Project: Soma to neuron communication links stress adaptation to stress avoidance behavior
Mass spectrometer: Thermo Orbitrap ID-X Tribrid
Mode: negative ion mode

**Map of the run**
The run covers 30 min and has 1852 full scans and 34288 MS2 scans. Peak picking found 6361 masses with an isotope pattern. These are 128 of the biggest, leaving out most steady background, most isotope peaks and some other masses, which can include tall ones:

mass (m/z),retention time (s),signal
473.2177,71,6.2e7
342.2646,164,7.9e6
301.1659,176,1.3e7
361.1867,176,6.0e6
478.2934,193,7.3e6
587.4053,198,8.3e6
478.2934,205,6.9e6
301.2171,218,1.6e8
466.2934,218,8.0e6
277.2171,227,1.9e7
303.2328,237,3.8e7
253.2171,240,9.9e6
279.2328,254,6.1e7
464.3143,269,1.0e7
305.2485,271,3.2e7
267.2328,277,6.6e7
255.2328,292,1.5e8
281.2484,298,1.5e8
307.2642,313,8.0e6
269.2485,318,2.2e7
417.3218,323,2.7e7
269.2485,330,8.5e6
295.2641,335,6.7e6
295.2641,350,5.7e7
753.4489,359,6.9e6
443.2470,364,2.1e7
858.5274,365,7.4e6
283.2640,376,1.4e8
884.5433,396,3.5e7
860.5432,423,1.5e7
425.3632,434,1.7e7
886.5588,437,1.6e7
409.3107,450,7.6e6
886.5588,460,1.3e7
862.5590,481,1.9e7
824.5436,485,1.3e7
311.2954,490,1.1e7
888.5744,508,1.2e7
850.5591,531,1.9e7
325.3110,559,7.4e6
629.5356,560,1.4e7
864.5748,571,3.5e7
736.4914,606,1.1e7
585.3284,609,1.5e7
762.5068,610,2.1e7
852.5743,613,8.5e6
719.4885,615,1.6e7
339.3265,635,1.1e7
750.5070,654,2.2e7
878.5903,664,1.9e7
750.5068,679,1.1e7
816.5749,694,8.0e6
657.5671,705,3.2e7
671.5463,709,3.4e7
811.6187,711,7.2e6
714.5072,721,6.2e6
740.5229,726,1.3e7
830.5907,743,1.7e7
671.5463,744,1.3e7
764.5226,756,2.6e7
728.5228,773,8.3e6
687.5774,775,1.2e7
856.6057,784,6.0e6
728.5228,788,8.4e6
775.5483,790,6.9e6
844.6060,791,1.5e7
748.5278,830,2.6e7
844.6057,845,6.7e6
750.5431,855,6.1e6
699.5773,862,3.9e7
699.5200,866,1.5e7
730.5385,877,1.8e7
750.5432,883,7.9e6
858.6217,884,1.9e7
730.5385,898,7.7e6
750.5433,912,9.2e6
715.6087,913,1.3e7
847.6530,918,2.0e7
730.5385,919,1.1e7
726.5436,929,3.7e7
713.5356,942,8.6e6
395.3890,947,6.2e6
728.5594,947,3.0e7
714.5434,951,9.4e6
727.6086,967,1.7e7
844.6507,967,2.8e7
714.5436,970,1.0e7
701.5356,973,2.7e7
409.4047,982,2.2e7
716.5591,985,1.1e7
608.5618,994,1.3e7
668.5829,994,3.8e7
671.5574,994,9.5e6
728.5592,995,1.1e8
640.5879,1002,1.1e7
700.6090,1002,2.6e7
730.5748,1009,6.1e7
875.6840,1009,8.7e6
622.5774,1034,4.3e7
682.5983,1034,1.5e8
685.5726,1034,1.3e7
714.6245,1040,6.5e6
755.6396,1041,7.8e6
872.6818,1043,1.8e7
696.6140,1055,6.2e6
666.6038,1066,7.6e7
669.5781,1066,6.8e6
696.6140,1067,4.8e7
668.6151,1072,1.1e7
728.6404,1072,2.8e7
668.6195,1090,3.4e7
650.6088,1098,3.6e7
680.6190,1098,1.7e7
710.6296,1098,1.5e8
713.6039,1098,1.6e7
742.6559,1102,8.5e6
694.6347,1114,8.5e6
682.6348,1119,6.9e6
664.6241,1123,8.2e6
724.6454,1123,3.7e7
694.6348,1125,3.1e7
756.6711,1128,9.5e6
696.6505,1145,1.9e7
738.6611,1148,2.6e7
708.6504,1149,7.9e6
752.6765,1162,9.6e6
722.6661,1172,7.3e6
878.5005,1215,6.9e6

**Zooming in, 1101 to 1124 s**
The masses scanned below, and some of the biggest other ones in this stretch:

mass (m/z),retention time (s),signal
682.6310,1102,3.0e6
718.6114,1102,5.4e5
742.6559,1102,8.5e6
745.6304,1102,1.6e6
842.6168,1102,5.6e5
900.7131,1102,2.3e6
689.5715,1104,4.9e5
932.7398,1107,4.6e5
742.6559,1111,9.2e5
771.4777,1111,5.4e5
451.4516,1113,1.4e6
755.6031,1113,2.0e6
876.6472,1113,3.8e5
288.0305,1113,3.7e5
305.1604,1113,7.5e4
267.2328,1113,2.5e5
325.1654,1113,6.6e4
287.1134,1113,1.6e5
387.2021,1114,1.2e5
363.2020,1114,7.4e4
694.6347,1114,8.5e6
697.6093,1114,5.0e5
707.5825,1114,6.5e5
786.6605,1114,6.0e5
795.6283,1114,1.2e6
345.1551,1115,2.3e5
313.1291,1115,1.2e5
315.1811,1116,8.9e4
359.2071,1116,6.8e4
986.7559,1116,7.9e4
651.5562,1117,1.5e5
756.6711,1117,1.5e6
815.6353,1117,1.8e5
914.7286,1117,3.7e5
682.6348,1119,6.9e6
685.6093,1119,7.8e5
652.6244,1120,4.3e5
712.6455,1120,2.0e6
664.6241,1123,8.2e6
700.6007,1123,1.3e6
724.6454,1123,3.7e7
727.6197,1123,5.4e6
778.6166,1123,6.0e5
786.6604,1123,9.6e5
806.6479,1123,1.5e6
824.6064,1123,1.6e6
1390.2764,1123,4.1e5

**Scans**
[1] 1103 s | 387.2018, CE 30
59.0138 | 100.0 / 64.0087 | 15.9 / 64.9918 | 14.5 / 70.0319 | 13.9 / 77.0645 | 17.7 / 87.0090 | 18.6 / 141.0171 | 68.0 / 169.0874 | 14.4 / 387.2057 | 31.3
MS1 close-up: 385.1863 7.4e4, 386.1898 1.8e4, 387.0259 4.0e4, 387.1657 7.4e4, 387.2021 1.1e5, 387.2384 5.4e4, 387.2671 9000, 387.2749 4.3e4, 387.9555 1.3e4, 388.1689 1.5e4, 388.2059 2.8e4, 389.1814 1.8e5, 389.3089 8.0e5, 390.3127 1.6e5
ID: Best ion formula, uncertain: C19H31O8-. This scan alone may not settle the call. Estimated probability 0.83. The spectrum may be mixed.
Assigned peaks:
  387.2057: C19H31O8- (precursor)
  169.0874: C9H13O3-
  87.0090: C3H3O3-
  59.0138: C2H3O2-

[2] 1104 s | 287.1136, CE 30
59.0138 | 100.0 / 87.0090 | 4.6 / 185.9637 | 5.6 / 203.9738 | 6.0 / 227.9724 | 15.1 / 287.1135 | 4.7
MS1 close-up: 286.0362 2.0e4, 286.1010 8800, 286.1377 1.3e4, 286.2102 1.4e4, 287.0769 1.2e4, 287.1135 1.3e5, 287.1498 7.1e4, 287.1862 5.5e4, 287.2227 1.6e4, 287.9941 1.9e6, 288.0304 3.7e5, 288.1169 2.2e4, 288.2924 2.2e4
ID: Best ion formula, uncertain: C13H19O7-. Estimated probability 0.56. The spectrum may be mixed.
Assigned peaks:
  287.1135: C13H19O7- (precursor)
  87.0090: C3H3O3-
  59.0138: C2H3O2-

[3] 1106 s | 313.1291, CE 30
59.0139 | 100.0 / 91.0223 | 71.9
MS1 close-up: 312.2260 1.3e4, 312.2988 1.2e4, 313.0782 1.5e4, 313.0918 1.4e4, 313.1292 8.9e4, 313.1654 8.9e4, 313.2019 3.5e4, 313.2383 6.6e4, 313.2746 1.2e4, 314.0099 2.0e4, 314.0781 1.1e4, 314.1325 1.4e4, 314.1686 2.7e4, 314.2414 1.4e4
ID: The ion is C15H21O7-. This ion alone may not settle the call. Estimated probability 0.91.
Assigned peaks:
  59.0139: C2H3O2-

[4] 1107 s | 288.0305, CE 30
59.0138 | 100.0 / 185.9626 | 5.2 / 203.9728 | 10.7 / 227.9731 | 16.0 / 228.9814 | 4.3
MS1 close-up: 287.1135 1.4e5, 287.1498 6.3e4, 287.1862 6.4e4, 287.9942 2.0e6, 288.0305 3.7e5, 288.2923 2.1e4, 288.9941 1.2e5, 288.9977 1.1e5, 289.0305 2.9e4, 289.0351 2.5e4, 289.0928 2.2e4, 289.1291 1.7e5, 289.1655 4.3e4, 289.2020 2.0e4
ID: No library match. Ranked ion formulas (unconfirmed): C11H12Cl2N3O2- 0.24. The spectrum may be mixed.

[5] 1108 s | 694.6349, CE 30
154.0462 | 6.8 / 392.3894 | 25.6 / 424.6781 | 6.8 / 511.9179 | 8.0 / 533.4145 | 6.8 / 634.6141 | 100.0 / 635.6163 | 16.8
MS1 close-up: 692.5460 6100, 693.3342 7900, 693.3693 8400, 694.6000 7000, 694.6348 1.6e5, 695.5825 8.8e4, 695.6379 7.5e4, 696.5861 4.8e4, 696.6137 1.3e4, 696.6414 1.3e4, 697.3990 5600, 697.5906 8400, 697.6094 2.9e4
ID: Likely formula C41H81NO3 ([M+CH3COO]-, ion C43H84NO5-). Estimated probability 0.95. Likely class: Sphingolipids.
Assigned peaks:
  634.6141: C41H80NO3- (loss of C2H4O2)
  392.3894: C26H50NO-

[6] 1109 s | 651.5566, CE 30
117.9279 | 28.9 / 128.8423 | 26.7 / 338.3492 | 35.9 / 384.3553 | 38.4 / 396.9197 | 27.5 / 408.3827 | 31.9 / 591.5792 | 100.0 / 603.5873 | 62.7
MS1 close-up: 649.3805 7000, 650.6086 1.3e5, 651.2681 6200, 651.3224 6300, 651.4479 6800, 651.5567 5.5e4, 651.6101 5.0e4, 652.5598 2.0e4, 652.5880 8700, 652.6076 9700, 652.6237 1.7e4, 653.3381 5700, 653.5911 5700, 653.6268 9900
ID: Reads as inorganic or metal-containing ion. Estimated probability 0.65. The spectrum may be mixed.

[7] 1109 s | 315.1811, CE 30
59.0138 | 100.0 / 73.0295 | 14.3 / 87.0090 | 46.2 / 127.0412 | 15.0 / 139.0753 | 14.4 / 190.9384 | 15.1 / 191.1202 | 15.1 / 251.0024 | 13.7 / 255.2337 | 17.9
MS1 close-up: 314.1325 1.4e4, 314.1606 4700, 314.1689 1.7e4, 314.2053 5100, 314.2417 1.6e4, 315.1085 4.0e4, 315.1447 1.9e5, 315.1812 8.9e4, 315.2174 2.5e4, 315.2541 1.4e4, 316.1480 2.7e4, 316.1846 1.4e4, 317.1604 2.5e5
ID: The ion is C16H27O6-. This scan alone may not settle the call. Estimated probability 0.97. The spectrum may be mixed.
Assigned peaks:
  87.0090: C3H3O3-
  73.0295: C3H5O2-
  59.0138: C2H3O2-

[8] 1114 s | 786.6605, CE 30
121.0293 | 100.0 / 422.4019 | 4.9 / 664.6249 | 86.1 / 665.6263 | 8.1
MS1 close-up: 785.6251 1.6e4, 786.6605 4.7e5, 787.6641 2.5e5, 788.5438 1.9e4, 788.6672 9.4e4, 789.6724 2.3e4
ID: Best ion formula, uncertain: C49H88NO6-. This ion alone may not settle the call. Estimated probability 0.64.
Assigned peaks:
  664.6249: C42H82NO4-
  121.0293: C7H5O2-

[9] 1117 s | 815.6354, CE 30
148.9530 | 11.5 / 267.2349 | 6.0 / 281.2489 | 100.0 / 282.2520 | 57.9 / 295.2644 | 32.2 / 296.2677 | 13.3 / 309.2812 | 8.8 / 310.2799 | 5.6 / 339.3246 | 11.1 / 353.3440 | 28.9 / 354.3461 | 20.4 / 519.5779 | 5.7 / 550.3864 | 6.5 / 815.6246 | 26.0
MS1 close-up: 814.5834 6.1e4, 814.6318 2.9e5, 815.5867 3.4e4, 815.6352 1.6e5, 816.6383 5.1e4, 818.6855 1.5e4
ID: The ion is C46H89NO8P-. What was isolated is the M+1 isotope of that ion.

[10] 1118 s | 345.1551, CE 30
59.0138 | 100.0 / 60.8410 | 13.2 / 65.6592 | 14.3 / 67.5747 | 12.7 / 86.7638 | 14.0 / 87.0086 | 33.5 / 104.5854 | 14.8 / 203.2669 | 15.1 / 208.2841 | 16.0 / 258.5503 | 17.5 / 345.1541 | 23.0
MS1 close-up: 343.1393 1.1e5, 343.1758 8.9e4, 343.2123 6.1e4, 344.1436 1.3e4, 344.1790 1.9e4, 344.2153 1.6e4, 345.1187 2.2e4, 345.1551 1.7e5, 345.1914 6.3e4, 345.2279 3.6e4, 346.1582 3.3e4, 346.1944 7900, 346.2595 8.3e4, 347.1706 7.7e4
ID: The ion is C16H25O8-. This scan alone may not settle the call. Estimated probability 0.96.
Assigned peaks:
  345.1541: C16H25O8- (precursor)
  87.0086: C3H3O3-
  59.0138: C2H3O2-

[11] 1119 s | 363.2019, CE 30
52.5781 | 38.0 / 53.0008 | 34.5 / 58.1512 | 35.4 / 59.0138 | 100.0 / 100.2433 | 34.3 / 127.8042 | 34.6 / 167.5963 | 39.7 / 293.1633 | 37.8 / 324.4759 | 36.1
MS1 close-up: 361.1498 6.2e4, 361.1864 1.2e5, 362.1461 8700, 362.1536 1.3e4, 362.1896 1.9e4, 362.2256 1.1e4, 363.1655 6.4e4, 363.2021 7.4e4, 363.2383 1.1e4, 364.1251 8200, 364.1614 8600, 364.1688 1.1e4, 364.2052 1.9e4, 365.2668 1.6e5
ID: Best ion formula, uncertain: C17H31O8-. Much of the strong signal is not assigned to this ion. The spectrum may be mixed.

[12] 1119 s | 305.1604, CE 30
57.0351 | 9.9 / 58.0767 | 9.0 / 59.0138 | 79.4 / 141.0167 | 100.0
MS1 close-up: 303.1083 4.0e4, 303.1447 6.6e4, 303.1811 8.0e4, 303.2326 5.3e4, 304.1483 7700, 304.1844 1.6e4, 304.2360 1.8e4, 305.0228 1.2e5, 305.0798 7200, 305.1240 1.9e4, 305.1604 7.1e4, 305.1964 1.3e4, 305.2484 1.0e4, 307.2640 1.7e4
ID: Best ion formula, uncertain: C14H25O7-. This scan alone may not settle the call. Much of the strong signal is not assigned to this ion. The spectrum may be mixed.

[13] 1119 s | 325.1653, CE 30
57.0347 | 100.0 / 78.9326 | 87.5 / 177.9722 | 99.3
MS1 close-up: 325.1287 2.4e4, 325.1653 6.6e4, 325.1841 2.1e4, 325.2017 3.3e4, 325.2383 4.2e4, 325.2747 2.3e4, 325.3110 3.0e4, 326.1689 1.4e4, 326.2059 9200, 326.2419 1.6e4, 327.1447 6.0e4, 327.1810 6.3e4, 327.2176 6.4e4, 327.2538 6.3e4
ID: Best ion formula, uncertain: C17H25O6-. This ion alone may not settle the call. The spectrum may be mixed.

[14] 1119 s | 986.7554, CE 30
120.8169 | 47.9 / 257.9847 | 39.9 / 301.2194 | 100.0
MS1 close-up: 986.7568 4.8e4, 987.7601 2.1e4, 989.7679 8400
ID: The ion is C59H105NO8P-. This scan alone may not settle the call.

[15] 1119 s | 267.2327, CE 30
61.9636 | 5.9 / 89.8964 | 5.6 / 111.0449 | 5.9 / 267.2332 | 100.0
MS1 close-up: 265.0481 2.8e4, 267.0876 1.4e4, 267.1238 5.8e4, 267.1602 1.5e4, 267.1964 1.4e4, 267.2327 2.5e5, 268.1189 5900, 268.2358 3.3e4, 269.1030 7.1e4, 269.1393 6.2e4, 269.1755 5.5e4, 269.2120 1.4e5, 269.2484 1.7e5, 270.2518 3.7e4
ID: The ion is C17H31O2-. This scan alone may not settle the call.

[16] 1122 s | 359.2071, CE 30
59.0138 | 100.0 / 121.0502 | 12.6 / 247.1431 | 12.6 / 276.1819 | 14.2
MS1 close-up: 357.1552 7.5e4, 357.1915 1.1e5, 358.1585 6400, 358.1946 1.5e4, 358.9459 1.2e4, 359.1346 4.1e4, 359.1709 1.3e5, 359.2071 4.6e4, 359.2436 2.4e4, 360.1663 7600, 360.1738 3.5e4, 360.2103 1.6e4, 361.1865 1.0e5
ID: Best ion formula, uncertain: C18H31O7-. Estimated probability 0.80. The spectrum may be mixed.
Assigned peaks:
  121.0502: C4H9O4-
  59.0138: C2H3O2-

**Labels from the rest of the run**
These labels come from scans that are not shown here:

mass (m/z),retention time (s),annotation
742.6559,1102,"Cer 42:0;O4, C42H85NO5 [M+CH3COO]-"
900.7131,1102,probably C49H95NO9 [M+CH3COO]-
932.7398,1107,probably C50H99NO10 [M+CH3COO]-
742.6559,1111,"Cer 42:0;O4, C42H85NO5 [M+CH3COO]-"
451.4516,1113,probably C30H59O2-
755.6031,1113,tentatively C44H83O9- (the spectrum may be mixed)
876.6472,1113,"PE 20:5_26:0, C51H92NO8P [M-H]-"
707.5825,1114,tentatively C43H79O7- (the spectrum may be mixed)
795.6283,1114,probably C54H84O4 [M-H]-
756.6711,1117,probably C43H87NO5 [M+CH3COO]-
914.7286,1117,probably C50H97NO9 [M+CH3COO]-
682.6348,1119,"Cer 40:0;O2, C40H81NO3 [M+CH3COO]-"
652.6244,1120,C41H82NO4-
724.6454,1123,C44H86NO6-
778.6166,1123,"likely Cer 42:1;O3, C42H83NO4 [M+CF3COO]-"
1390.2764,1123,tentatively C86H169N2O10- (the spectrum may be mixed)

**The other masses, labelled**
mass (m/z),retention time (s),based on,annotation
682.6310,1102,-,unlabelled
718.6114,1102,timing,probably [M+Cl]- of the molecule that gives 742.6559 (Cer 42:0;O4)
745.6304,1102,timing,probably [M+NO3]- of the molecule that gives 742.6559 (Cer 42:0;O4)
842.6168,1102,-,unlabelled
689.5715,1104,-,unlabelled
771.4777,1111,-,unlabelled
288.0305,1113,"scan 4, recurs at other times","unlabelled (perhaps background, or a peak's tail)"
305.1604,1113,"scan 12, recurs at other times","tentatively C14H25O7- (the spectrum may be mixed) (perhaps background, or a peak's tail)"
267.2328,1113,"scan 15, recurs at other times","probably C17H31O2- (perhaps background, or a peak's tail)"
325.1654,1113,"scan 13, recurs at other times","tentatively C17H25O6- (the spectrum may be mixed) (perhaps background, or a peak's tail)"
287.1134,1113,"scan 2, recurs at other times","tentatively C13H19O7- (the spectrum may be mixed) (perhaps background, or a peak's tail)"
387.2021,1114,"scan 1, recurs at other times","tentatively C19H31O8- (the spectrum may be mixed) (perhaps background, or a peak's tail)"
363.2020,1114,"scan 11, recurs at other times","tentatively C17H31O8- (the spectrum may be mixed) (perhaps background, or a peak's tail)"
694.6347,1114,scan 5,probably C41H81NO3 [M+CH3COO]-
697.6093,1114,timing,probably [M+NO3]- of the molecule that gives 694.6347 (C41H81NO3)
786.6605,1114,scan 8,tentatively C49H88NO6-
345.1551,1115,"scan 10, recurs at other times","probably C16H25O8- (perhaps background, or a peak's tail)"
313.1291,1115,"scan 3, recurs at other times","probably C15H21O7- (perhaps background, or a peak's tail)"
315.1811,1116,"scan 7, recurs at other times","probably C16H27O6- (the spectrum may be mixed) (perhaps background, or a peak's tail)"
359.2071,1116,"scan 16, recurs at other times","tentatively C18H31O7- (the spectrum may be mixed) (perhaps background, or a peak's tail)"
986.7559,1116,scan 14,probably C59H105NO8P-
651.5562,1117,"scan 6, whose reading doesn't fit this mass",unlabelled
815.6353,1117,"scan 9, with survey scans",probably an isotope peak of 814.6319
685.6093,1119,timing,probably [M+NO3]- of the molecule that gives 682.6348 (Cer 40:0;O2)
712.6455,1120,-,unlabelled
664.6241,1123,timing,probably [M-H]- of the molecule that gives 778.6166 (likely Cer 42:1;O3)
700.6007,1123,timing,probably [M+Cl]- of the molecule that gives 778.6166 (likely Cer 42:1;O3)
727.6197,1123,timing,probably [M+NO3]- of the molecule that gives 778.6166 (likely Cer 42:1;O3)
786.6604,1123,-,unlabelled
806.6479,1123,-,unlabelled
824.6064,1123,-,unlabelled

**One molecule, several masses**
- At 1102 s, 3 masses probably come from one molecule, Cer 42:0;O4 (C42H85NO5): 742.6559 [M+CH3COO]-, 718.6114 [M+Cl]- and 745.6304 [M+NO3]-.
- At 1114 s, 2 masses probably come from one molecule, C41H81NO3: 694.6347 [M+CH3COO]- and 697.6093 [M+NO3]-.
- At 1119 s, 2 masses probably come from one molecule, Cer 40:0;O2 (C40H81NO3): 682.6348 [M+CH3COO]- and 685.6093 [M+NO3]-.
- At 1123 s, 4 masses probably come from one molecule, likely Cer 42:1;O3 (C42H83NO4): 778.6166 [M+CF3COO]-, 664.6241 [M-H]-, 700.6007 [M+Cl]- and 727.6197 [M+NO3]-.